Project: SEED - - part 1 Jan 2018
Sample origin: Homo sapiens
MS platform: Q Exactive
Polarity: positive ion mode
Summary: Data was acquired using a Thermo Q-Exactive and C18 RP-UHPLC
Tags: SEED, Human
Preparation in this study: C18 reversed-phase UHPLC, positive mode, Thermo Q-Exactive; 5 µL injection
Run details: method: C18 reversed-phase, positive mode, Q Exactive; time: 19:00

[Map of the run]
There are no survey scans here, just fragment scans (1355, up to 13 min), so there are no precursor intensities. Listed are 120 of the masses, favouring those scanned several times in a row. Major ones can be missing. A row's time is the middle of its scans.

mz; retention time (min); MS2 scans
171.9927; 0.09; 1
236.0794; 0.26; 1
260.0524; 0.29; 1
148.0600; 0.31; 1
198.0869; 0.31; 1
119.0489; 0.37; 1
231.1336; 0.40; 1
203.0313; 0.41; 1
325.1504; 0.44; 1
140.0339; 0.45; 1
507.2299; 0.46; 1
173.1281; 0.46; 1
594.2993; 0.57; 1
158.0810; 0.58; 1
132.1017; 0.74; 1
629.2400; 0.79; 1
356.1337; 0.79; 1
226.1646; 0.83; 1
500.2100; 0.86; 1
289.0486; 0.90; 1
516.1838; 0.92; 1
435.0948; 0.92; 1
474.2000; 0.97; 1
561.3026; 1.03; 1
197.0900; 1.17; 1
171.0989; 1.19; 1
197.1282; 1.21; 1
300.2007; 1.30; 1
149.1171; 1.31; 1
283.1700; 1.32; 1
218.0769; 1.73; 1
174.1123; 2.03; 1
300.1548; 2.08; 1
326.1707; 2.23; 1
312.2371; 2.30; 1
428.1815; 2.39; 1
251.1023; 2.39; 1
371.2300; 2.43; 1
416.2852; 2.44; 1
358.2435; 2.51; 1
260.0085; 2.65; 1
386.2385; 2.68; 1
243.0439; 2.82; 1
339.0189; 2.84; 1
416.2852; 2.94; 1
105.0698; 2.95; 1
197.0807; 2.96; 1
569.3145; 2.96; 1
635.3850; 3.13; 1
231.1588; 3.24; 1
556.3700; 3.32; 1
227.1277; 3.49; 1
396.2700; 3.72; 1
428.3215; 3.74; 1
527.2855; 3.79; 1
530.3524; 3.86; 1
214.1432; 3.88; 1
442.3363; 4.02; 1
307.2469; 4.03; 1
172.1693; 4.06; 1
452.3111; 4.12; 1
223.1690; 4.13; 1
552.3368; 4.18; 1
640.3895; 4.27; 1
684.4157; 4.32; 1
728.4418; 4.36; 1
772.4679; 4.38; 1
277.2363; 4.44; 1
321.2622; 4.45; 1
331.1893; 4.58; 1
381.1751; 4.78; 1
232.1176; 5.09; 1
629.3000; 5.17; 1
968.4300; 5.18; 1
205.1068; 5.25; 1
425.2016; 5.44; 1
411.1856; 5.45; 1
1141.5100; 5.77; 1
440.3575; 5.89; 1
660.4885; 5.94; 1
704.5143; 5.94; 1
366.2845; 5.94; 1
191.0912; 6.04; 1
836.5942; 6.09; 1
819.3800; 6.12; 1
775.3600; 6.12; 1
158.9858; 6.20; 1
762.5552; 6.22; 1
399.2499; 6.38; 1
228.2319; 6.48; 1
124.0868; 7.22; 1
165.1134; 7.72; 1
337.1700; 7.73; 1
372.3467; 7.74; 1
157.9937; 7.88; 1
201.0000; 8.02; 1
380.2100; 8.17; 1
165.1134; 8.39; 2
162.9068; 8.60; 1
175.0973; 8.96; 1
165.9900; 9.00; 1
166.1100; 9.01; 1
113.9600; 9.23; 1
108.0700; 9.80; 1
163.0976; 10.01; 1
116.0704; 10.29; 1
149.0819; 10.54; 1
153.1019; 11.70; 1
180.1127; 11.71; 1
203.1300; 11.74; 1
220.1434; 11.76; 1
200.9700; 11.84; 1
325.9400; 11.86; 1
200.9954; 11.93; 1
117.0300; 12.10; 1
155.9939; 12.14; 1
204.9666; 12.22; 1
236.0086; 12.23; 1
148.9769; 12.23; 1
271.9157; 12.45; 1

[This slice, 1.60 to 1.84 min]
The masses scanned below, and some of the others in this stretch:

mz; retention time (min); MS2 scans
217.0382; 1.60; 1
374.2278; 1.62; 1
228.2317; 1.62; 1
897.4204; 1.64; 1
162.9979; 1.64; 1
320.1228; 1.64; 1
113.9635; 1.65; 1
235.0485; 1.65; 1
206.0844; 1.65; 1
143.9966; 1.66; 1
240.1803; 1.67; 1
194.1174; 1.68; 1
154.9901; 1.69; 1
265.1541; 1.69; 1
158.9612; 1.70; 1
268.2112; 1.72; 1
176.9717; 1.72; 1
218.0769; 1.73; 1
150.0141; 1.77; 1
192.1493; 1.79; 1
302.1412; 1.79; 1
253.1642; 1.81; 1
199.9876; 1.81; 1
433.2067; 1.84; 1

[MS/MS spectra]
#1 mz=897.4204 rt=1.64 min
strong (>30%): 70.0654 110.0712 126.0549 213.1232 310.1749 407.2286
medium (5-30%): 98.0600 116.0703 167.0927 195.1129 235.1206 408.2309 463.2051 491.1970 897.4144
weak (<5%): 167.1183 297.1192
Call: Low-mass fragments fit 126.0549 C6H8NO2+, 116.0703 C5H10NO2+, 110.0712 C5H8N3+, 98.0600 C5H8NO+, 70.0654 C4H8N+.

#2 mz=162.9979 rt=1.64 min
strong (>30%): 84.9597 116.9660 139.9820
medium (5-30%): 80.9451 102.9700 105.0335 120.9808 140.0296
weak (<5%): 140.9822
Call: Likely inorganic or metal-containing ion. This scan alone may not settle the call.

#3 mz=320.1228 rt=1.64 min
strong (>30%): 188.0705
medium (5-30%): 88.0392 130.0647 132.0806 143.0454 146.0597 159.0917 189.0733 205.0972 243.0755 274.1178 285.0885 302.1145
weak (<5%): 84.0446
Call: [M+H]+ of C15H17N3O5; a weak lead is NC(CC(=O)NC(Cc1c[nH]c2ccccc12)C(=O)O)C(=O)O or something close to it.
Candidates for C15H17N3O5 [M+H]+, with the chance of each:
NC(CC(=O)NC(Cc1c[nH]c2ccccc12)C(=O)O)C(=O)O, p=0.40
aspartyltryptophan, NC(CC(=O)O)C(=O)NC(Cc1c[nH]c2ccccc12)C(=O)O, p=0.21
none of these, p=0.39

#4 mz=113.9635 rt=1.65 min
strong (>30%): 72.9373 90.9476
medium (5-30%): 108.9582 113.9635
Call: Reads as iron adduct ion (FeC2H4NO+).

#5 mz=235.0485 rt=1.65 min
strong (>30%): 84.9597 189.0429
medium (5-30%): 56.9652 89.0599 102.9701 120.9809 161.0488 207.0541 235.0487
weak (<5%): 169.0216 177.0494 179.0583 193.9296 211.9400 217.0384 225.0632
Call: Reads as calcium adduct ion (CaC7H15O6+).

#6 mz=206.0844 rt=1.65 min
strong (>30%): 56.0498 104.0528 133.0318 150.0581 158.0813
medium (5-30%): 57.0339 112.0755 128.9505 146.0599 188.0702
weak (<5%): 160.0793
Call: Level 2: C8H15NO3S | [M+H]+ | CCC(=O)NC(CCSC)C(=O)O

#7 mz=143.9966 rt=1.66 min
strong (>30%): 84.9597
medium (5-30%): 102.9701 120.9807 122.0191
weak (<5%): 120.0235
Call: Likely inorganic or metal-containing ion.

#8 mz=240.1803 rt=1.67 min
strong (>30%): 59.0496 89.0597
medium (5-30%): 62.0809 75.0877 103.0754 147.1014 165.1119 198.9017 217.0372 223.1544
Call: [M+NH4]+ of C10H22O5, probably Tetraglyme, COCCOCCOCCOCCOC.
Candidates for C10H22O5 [M+NH4]+, with the chance of each:
Tetraglyme, COCCOCCOCCOCCOC, p=0.80
none of these, p=0.20

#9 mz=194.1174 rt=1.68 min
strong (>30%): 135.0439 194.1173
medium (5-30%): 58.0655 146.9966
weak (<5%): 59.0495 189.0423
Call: Peaks explained: 135.0439 C8H7O2+, 59.0495 C3H7O+, 58.0655 C3H8N+. Tentatively (4-carboxyphenyl)methyl-trimethylazanium, C[N+](C)(C)Cc1ccc(C(=O)O)cc1 (C11H16NO2, [M]+).
Candidates for C11H16NO2 [M]+, with the chance of each:
(4-carboxyphenyl)methyl-trimethylazanium, C[N+](C)(C)Cc1ccc(C(=O)O)cc1, p=0.55
(3-carboxyphenyl)methyl-trimethylazanium, C[N+](C)(C)Cc1cccc(C(=O)O)c1, p=0.06
none of these, p=0.39

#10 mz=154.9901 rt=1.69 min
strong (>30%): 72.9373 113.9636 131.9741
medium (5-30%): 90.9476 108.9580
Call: Likely inorganic or metal-containing ion.

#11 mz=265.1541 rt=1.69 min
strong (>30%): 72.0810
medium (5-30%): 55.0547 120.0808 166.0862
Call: Peaks explained: 120.0808 C8H10N+, 72.0810 C4H10N+. [M+H]+ of C14H20N2O3; probably Valylphenylalanine, CC(C)C(N)C(=O)NC(Cc1ccccc1)C(=O)O or a near isomer. Class: Carboxylic acids and derivatives.

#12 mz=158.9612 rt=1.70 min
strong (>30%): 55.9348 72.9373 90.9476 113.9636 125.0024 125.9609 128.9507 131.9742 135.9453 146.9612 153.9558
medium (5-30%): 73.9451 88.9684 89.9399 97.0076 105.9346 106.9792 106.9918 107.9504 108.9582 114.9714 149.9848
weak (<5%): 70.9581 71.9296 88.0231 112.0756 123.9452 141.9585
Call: Likely inorganic or metal-containing ion.

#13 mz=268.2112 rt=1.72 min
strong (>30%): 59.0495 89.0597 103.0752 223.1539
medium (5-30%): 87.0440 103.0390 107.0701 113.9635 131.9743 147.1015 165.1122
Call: Best ion formula, uncertain: C12H30NO5+. The call may need more than this one scan.

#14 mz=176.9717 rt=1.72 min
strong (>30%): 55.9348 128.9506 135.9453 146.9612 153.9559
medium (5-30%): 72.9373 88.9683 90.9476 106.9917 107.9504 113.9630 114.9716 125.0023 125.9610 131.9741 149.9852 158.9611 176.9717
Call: Likely inorganic or metal-containing ion.

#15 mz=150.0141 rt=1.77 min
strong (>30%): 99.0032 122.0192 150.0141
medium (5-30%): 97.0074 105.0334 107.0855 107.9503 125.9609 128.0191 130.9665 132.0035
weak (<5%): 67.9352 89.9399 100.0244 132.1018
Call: Precursor loses H2O to 132.0035, CO to 122.0192.

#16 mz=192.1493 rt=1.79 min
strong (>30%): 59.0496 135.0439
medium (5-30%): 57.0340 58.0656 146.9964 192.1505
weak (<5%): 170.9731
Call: Low-mass fragments fit 58.0656 C3H8N+.

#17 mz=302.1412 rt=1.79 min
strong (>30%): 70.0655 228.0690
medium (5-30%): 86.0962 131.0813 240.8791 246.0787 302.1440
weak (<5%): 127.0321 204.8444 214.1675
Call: Assigned product ions: 228.0690 C10H14NO3S+, 70.0655 C4H8N+. [M+H]+ of C14H23NO4S; a weak lead is Sulfonterol, CC(C)(C)NCC(O)c1ccc(O)c(CS(C)(=O)=O)c1 or something close to it.
Candidates for C14H23NO4S [M+H]+, with the chance of each:
Sulfonterol, CC(C)(C)NCC(O)c1ccc(O)c(CS(C)(=O)=O)c1, p=0.46
CC(NC(C)(C)C)C(O)c1ccc(O)c(S(C)(=O)=O)c1 (in silico), p=0.06
none of these, p=0.48

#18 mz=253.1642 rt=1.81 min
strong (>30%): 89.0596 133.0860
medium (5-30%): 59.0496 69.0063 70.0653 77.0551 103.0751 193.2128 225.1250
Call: Fragments: 133.0860 C6H13O3+, 103.0751 C5H11O2+, 89.0596 C4H9O2+, 59.0496 C3H7O+. Likely formula C11H24O6 ([M+H]+, ion C11H25O6+).
Candidates for C11H24O6 [M+H]+, with the chance of each:
CC(CO)OCCOCCOCCOCCO (in silico), p=0.11
none of these, p=0.89

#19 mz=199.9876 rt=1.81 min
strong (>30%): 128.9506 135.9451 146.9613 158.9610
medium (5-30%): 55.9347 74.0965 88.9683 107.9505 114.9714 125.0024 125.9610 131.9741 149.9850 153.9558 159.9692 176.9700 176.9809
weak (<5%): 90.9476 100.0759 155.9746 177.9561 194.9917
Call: Likely inorganic or metal-containing ion.

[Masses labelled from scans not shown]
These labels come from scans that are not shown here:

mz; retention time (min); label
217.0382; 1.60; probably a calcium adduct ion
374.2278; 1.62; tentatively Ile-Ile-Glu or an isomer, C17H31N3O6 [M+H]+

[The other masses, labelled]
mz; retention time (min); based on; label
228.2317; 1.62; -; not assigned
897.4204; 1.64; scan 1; not assigned
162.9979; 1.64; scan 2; probably an inorganic or metal-containing ion
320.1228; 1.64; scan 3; tentatively NC(CC(=O)NC(Cc1c[nH]c2ccccc12)C(=O)O)C(=O)O or an isomer, C15H17N3O5 [M+H]+
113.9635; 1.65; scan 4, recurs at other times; probably an iron adduct ion (perhaps background, or a peak's tail)
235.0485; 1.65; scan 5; probably a calcium adduct ion
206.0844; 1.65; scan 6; putatively CCC(=O)NC(CCSC)C(=O)O, C8H15NO3S [M+H]+
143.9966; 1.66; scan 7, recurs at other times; probably an inorganic or metal-containing ion (perhaps background, or a peak's tail)
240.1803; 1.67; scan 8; likely Tetraglyme, C10H22O5 [M+NH4]+, usually a lab contaminant
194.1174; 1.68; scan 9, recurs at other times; tentatively (4-carboxyphenyl)methyl-trimethylazanium, C11H16NO2 [M]+, usually a lab contaminant (perhaps background, or a peak's tail)
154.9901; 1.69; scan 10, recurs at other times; probably an inorganic or metal-containing ion (perhaps background, or a peak's tail)
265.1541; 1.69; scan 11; likely Valylphenylalanine or an isomer, C14H20N2O3 [M+H]+
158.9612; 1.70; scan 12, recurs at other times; probably an inorganic or metal-containing ion (perhaps background, or a peak's tail)
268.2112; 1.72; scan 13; tentatively C12H30NO5+
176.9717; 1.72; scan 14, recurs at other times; probably an inorganic or metal-containing ion (perhaps background, or a peak's tail)
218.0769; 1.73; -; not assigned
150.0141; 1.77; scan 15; not assigned
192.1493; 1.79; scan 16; not assigned
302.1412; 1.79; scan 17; tentatively Sulfonterol or an isomer, C14H23NO4S [M+H]+
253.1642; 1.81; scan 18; probably C11H24O6 [M+H]+
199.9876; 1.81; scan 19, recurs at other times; probably an inorganic or metal-containing ion (perhaps background, or a peak's tail)
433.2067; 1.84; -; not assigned